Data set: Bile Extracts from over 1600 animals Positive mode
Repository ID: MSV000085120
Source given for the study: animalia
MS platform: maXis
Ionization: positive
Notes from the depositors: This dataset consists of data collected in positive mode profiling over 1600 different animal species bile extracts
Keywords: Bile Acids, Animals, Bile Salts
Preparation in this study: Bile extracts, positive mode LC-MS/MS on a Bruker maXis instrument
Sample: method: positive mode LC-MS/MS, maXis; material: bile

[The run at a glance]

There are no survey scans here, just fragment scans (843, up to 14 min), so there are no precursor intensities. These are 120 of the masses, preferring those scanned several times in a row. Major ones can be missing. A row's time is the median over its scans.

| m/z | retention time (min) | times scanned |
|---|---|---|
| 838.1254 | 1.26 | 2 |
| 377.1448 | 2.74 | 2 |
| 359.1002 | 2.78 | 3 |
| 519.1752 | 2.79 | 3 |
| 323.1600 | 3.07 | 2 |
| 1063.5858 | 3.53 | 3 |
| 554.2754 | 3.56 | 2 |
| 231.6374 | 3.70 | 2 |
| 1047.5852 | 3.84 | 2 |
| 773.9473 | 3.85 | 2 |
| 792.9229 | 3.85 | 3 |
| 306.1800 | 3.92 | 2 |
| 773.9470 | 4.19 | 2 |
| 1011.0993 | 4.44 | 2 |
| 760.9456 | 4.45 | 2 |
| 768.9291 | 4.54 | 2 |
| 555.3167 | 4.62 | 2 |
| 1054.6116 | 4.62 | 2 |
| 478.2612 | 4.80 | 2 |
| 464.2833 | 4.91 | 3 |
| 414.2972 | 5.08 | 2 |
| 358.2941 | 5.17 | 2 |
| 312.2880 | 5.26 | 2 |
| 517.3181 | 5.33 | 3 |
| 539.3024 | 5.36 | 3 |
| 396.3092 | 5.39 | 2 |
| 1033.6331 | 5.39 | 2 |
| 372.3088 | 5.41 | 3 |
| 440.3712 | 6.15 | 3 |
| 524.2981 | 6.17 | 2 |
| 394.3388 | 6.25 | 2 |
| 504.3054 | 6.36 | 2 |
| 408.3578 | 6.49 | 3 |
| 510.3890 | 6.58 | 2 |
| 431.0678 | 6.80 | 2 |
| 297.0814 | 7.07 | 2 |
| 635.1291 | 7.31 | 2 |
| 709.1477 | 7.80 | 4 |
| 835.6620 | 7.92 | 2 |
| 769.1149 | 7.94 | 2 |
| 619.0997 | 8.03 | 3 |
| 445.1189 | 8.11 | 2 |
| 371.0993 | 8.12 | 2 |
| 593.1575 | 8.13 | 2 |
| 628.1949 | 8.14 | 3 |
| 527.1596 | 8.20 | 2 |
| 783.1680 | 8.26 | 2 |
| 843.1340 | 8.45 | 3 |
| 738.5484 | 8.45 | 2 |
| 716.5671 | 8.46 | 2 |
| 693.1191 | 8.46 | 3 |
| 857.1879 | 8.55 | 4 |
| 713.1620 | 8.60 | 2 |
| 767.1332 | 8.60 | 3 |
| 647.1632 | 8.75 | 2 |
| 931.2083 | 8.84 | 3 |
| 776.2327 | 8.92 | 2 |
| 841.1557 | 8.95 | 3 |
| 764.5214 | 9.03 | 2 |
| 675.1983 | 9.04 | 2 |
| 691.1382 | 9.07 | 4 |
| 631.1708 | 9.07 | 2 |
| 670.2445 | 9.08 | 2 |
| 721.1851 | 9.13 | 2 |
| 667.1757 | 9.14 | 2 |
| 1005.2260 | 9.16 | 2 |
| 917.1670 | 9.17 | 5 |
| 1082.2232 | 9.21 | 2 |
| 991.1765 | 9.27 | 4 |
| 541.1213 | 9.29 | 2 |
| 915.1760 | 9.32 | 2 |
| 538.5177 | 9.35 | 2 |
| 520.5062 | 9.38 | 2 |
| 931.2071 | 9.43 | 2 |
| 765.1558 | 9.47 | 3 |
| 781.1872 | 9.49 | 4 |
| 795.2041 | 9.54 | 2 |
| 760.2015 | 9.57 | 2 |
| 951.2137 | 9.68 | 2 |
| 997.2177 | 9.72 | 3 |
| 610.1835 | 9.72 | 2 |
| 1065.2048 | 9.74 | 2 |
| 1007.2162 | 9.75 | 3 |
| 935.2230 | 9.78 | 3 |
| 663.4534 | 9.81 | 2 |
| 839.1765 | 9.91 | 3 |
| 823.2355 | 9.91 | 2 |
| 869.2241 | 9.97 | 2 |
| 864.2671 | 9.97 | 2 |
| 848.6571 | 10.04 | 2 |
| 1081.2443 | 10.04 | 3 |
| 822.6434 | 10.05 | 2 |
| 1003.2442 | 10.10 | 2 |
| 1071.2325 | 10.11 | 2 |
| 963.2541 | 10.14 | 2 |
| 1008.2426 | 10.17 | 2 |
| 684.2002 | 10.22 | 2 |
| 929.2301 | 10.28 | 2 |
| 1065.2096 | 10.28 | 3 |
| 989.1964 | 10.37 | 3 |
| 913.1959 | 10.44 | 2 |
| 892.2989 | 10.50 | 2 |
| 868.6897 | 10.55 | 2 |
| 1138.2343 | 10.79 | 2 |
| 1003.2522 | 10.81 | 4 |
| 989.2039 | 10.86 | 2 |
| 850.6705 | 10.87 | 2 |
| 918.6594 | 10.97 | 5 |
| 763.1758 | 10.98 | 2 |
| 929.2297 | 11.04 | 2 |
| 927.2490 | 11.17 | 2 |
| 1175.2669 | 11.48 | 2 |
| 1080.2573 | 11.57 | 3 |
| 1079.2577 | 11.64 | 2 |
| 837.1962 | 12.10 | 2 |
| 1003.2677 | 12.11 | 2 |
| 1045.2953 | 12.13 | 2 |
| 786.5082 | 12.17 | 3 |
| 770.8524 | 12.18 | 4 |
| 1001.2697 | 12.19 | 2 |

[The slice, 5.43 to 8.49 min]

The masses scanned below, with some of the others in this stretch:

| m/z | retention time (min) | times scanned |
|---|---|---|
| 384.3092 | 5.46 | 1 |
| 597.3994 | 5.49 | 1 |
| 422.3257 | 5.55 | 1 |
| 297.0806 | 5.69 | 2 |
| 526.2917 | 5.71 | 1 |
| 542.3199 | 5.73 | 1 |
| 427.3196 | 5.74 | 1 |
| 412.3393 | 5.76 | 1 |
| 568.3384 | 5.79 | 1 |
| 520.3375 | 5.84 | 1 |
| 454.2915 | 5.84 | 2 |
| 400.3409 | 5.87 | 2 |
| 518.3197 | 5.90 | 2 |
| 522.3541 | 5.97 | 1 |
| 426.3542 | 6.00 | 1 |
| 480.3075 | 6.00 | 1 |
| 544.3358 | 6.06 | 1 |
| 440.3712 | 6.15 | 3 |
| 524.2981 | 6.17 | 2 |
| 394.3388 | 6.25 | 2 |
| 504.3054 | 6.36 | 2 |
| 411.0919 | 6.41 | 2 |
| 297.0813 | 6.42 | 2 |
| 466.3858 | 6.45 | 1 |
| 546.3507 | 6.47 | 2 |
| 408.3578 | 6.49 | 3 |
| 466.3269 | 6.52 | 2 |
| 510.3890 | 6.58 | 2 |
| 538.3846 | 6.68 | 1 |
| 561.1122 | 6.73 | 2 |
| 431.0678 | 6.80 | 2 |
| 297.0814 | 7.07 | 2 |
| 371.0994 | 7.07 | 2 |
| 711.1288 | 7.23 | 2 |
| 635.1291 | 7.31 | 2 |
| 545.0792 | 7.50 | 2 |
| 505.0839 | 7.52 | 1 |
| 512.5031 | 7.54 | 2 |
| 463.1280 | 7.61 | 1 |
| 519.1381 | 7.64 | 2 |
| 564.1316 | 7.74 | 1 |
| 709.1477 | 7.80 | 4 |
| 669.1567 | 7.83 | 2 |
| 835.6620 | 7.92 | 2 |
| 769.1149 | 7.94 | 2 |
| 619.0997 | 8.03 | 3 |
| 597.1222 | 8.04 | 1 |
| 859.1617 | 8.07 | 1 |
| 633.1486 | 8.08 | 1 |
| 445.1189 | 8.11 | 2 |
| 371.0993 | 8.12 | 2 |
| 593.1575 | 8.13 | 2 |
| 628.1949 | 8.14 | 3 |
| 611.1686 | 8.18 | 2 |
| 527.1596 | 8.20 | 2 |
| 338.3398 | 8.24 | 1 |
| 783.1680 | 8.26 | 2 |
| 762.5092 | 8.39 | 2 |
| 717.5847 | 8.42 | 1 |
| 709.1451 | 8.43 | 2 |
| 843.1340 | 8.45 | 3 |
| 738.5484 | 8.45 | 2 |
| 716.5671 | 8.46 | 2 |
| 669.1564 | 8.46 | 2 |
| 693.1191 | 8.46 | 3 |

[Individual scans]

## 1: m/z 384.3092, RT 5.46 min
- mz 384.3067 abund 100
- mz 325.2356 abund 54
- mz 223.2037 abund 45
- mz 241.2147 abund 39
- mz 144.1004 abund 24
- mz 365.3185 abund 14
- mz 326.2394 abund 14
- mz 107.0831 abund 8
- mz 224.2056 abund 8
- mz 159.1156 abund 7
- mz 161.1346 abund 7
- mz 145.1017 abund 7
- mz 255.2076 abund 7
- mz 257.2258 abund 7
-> Precursor loses C3H9N to 325.2356. Low-mass fragments fit 159.1156 C12H15+.

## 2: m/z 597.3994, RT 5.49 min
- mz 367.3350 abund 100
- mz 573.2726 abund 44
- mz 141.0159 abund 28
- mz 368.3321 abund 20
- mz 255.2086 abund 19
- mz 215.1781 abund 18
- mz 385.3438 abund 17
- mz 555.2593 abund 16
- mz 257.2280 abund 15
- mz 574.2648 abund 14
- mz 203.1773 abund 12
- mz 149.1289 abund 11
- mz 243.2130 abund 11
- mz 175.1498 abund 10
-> No confident match or formula.

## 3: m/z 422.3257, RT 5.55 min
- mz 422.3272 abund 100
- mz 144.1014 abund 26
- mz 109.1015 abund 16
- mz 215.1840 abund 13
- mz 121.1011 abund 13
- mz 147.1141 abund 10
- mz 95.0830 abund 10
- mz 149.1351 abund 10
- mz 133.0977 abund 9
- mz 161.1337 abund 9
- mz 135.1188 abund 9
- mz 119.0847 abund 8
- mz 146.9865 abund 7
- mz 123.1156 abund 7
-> Best ion formula, uncertain: C25H44NO4+.

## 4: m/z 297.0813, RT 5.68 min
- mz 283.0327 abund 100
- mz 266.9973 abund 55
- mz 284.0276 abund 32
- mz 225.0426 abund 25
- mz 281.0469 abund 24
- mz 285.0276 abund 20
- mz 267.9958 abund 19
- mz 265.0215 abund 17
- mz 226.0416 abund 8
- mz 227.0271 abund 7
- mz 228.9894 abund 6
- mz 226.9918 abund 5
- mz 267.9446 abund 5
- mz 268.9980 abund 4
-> Likely siloxane background ion. This scan alone may not settle the call. Estimated probability 0.93.

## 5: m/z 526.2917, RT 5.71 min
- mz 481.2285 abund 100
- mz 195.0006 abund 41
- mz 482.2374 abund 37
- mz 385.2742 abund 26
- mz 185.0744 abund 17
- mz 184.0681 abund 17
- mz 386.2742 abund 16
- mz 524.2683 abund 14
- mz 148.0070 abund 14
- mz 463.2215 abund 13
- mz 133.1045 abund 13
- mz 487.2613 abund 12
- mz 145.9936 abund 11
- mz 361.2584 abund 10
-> Best ion formula, uncertain: C30H36N7O2+. Some main peaks are unassigned, so the spectrum may be mixed.

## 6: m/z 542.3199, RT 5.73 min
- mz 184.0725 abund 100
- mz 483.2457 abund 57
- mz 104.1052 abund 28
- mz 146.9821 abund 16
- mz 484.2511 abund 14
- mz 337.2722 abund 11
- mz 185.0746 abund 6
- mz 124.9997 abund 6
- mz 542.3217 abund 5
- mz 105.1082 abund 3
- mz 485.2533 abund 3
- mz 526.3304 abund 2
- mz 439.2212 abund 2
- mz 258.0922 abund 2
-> Best ion formula, uncertain: C26H50NNaO7P+. Estimated probability 0.87. Likely class: Glycerophospholipids.
Annotated peaks:
  542.3217 C26H50NNaO7P+ precursor
  483.2457 C23H41NaO7P+
  337.2722 C21H37O3+
  146.9821 C2H5NaO4P+

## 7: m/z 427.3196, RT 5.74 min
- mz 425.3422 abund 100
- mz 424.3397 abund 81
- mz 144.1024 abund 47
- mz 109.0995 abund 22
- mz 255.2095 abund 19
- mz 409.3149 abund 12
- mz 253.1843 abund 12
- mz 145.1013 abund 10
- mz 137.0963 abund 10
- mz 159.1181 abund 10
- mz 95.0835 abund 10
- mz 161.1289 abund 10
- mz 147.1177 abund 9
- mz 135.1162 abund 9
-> Best ion formula, uncertain: C28H43O3+. Some main peaks are unassigned, so the spectrum may be mixed.

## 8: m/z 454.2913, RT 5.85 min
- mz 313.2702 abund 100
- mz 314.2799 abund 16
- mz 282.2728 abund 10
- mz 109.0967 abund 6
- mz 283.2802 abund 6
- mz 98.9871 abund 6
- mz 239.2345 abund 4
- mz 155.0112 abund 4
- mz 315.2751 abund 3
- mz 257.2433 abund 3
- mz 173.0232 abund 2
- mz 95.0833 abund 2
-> Ion formula C21H45NO7P+; adduct and structure open. This scan alone may not settle the call.

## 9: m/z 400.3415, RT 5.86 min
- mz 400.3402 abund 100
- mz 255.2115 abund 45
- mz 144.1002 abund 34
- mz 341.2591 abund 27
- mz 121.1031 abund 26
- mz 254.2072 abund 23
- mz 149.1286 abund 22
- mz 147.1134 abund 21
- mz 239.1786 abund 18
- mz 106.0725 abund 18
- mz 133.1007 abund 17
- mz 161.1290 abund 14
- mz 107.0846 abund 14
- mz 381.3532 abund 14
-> Best ion formula, uncertain: C23H46NO4+. Some main peaks are unassigned, so the spectrum may be mixed.

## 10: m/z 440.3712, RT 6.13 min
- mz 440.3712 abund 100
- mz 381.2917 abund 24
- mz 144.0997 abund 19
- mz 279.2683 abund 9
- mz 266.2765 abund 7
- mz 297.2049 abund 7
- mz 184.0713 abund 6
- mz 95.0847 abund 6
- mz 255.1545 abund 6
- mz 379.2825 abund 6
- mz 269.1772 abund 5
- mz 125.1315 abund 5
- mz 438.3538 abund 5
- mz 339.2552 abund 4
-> Best ion formula, uncertain: C26H50NO4+.

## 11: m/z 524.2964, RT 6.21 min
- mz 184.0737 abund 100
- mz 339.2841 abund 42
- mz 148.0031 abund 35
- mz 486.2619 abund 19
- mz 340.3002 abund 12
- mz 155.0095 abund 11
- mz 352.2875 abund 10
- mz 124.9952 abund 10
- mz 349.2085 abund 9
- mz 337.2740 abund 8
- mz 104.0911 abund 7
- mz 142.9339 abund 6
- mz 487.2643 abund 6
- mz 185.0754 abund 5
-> Likely formula C24H46NO9P ([M+H]+, ion C24H47NO9P+). Estimated probability 0.79. Likely class: Glycerophospholipids.
Annotated peaks:
  337.2740 C21H37O3+
  184.0737 C5H15NO4P+
  155.0095 C3H8O5P+

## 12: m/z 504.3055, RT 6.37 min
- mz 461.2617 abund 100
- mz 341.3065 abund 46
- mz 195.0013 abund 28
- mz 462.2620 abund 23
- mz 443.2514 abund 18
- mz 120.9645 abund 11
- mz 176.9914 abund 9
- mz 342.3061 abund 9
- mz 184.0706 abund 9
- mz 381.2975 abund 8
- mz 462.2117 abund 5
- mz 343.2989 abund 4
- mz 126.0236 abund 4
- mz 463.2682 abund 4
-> Likely the lipid LPE 18:0 (C23H48NO7P, [M+Na]+). This scan alone may not settle the call. Estimated probability 0.74.
Annotated peaks:
  461.2617 C21H43NaO7P+
  443.2514 C21H41NaO6P+
  381.2975 C21H42NaO4+
  176.9914 C3H7NaO5P+

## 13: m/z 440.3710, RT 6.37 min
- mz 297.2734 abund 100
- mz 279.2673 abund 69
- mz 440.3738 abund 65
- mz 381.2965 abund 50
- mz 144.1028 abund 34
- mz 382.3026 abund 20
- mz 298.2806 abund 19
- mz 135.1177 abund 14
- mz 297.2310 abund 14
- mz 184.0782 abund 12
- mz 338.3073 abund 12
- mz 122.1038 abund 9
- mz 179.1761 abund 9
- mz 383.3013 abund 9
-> Best ion formula, uncertain: C26H50NO4+.

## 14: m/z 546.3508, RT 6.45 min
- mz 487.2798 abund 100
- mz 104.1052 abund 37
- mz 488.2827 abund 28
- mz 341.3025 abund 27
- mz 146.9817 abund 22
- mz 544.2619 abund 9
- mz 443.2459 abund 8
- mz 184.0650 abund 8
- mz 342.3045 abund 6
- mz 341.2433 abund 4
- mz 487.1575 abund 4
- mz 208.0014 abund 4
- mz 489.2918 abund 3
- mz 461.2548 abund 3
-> A weak lead: LPC 18:0, C26H54NO7P, [M+Na]+. Estimated probability 0.52.
Annotated peaks:
  487.2798 C23H45NaO7P+
  341.3025 C21H41O3+
  341.2433 C16H38O5P+
  146.9817 C2H5NaO4P+

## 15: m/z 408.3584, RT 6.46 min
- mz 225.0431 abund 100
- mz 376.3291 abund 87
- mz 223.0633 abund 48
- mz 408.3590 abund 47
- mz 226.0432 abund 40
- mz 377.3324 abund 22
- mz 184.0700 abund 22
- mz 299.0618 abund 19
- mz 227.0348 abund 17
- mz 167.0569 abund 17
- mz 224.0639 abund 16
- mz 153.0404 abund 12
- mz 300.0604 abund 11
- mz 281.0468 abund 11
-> Best ion formula, uncertain: C24H46N3O2+. This scan alone may not settle the call. Some main peaks are unassigned, so the spectrum may be mixed.

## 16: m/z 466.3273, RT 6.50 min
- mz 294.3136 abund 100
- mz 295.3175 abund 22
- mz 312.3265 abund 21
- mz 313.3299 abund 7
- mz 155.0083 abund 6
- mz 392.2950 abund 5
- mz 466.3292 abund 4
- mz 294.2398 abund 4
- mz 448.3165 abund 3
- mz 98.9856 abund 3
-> Ion formula C23H49NO6P+; adduct and structure open. This scan alone may not settle the call. Estimated probability 0.95.
Annotated peaks:
  466.3292 C23H49NO6P+ precursor
  312.3265 C20H42NO+
  294.3136 C20H40N+

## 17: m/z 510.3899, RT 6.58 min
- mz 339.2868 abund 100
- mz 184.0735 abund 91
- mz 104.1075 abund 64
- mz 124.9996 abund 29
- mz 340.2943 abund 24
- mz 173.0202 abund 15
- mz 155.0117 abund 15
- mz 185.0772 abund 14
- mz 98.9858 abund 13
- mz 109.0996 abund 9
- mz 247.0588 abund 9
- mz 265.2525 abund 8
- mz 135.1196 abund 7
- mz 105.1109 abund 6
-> Ion formula C26H57NO6P+; adduct and structure open. Estimated probability 1.00. Likely class: Glycerophospholipids.
Annotated peaks:
  265.2525 C18H33O+
  184.0735 C5H15NO4P+
  173.0202 C3H10O6P+
  124.9996 C2H6O4P+
  104.1075 C5H14NO+

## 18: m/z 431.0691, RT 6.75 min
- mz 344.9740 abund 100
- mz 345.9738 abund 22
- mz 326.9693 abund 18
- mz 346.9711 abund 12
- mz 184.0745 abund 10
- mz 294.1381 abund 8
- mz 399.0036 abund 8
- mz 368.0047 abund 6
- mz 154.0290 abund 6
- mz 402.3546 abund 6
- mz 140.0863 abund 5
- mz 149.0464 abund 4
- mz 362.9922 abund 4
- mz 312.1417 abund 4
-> Likely inorganic or metal-containing ion. Estimated probability 0.80.

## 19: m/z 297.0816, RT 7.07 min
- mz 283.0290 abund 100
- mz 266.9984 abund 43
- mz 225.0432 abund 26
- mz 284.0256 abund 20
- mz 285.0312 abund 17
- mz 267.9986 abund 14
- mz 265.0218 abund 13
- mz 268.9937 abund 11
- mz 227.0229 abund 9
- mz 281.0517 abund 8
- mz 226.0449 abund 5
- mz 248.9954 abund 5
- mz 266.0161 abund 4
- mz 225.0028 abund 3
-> Likely siloxane background ion. This scan alone may not settle the call. Estimated probability 0.93.

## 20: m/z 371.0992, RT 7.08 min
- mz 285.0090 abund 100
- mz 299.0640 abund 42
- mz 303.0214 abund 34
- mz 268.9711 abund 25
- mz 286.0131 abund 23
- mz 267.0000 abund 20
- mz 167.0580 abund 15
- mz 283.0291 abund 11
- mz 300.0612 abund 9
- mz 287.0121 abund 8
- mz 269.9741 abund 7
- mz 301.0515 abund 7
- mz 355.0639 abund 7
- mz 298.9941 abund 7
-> Likely siloxane background ion. This scan alone may not settle the call. Estimated probability 0.93.

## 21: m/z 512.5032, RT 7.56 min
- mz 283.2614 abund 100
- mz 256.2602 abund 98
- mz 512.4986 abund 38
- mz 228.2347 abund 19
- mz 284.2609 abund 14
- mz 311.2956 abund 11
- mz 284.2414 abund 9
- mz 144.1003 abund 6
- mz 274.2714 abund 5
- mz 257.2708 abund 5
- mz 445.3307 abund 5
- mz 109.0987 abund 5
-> Ion formula C32H66NO3+; adduct and structure open. This scan alone may not settle the call.

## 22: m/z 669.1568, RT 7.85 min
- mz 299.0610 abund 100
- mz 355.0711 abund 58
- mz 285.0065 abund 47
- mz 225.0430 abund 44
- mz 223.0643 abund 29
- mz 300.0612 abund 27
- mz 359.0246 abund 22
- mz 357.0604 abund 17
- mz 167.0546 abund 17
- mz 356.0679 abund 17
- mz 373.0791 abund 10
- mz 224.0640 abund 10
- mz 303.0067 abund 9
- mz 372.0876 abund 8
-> Likely siloxane background ion. Estimated probability 0.95.

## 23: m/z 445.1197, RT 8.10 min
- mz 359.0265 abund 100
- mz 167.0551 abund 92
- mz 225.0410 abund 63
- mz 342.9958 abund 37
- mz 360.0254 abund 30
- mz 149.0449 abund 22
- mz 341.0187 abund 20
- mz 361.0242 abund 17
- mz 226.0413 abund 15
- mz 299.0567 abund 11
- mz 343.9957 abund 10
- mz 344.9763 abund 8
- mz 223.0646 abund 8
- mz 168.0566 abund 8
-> Likely siloxane background ion. Estimated probability 0.95.

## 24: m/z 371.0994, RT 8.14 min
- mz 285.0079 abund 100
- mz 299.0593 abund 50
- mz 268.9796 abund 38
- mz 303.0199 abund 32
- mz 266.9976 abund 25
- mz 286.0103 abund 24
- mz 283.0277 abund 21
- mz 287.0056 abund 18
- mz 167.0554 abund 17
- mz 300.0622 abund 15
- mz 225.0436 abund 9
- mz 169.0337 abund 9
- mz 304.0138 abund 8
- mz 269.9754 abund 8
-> Likely siloxane background ion. Estimated probability 0.95.

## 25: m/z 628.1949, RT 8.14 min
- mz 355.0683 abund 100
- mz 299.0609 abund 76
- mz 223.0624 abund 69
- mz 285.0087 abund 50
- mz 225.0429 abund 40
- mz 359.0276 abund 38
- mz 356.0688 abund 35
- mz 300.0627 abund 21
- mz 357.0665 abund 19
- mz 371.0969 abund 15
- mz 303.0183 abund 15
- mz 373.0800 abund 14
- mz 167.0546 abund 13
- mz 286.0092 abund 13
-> Likely siloxane background ion. Estimated probability 0.95.

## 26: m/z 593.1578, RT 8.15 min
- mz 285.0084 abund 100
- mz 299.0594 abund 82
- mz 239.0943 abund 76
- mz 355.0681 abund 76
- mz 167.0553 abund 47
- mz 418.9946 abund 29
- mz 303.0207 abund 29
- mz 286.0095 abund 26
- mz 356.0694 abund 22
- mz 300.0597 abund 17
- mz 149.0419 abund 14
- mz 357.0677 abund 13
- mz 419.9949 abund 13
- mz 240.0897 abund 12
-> Likely siloxane background ion. Estimated probability 0.95.

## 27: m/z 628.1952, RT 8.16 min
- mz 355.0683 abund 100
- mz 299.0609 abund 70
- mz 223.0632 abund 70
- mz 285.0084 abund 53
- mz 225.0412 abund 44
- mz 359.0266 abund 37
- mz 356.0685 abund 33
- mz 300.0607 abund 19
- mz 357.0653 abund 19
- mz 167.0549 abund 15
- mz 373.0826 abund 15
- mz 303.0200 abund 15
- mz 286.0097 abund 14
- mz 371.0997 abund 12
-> Likely siloxane background ion. Estimated probability 0.95.

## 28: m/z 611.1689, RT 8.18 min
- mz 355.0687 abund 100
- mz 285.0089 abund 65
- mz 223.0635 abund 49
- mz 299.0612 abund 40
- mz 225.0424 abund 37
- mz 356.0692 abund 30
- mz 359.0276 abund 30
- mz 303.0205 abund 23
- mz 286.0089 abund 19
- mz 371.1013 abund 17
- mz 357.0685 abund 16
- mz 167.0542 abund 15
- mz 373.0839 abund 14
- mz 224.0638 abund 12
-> Likely siloxane background ion. Estimated probability 0.95.

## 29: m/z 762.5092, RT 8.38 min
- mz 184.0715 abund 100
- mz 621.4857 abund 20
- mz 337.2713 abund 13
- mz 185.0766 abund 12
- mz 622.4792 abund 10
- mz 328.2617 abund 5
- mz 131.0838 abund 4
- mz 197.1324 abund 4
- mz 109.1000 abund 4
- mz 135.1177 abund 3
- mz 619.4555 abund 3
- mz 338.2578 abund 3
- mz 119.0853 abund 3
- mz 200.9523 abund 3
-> Ion formula C43H73NO8P+; adduct and structure open. This scan alone may not settle the call.

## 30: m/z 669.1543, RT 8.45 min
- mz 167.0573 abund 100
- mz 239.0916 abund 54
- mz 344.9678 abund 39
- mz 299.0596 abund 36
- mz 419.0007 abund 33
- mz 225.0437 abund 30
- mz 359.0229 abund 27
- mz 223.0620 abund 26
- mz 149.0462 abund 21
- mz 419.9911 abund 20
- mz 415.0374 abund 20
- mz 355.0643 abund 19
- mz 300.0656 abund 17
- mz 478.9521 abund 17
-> Likely siloxane background ion. Estimated probability 0.95.

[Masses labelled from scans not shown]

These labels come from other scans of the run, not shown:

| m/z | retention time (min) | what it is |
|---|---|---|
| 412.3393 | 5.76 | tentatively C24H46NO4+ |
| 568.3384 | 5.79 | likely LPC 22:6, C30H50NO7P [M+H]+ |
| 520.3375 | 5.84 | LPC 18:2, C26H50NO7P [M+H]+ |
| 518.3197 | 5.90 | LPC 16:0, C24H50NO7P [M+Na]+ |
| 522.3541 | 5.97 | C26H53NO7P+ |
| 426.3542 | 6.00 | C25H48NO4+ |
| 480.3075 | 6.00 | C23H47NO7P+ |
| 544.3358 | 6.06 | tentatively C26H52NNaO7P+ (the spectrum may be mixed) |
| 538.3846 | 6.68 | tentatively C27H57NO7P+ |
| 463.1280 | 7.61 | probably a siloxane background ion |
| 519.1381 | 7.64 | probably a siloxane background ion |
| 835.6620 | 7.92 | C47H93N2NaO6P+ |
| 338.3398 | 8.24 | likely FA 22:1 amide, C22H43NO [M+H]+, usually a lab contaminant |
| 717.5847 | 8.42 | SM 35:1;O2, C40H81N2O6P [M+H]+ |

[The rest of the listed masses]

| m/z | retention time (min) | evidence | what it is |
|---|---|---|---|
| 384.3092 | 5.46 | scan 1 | unlabelled |
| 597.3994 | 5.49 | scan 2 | unlabelled |
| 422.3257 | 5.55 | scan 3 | tentatively C25H44NO4+ |
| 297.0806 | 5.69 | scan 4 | probably a siloxane background ion |
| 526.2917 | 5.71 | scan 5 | tentatively C30H36N7O2+ (the spectrum may be mixed) |
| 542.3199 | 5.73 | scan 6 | tentatively C26H50NNaO7P+ |
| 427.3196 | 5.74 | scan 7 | tentatively C28H43O3+ (the spectrum may be mixed) |
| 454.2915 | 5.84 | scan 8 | probably C21H45NO7P+ |
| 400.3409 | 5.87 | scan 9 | tentatively C23H46NO4+ (the spectrum may be mixed) |
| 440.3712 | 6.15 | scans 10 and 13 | tentatively C26H50NO4+ |
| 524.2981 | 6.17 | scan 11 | probably C24H46NO9P [M+H]+ |
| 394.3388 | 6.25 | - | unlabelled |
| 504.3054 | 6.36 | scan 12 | likely LPE 18:0, C23H48NO7P [M+Na]+ |
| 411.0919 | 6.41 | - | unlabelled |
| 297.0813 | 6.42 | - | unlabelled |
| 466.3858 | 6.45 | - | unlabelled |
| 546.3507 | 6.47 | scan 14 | tentatively LPC 18:0, C26H54NO7P [M+Na]+ |
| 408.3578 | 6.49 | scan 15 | tentatively C24H46N3O2+ (the spectrum may be mixed) |
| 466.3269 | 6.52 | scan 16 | probably C23H49NO6P+ |
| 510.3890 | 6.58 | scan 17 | C26H57NO6P+ |
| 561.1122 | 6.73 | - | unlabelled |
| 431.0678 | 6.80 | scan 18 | probably an inorganic or metal-containing ion |
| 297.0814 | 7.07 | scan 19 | probably a siloxane background ion |
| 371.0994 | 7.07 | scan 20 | probably a siloxane background ion |
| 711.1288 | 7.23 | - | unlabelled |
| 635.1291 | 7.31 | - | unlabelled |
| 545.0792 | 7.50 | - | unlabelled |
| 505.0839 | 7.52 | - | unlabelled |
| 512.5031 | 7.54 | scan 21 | probably C32H66NO3+ |
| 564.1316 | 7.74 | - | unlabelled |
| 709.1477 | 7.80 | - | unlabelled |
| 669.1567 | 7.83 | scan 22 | probably a siloxane background ion |
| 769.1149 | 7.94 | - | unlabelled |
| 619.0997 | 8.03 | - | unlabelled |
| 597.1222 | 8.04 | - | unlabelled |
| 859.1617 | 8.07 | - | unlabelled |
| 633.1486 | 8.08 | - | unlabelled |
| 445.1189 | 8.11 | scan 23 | probably a siloxane background ion |
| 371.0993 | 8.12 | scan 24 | probably a siloxane background ion |
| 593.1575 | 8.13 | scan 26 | probably a siloxane background ion |
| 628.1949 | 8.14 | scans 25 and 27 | probably a siloxane background ion |
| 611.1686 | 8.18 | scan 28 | probably a siloxane background ion |
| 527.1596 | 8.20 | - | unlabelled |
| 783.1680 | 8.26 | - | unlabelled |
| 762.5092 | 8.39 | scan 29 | probably C43H73NO8P+ |
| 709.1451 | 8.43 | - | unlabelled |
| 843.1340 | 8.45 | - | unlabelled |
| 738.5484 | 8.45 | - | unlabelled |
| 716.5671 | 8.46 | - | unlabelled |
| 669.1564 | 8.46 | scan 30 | probably a siloxane background ion |
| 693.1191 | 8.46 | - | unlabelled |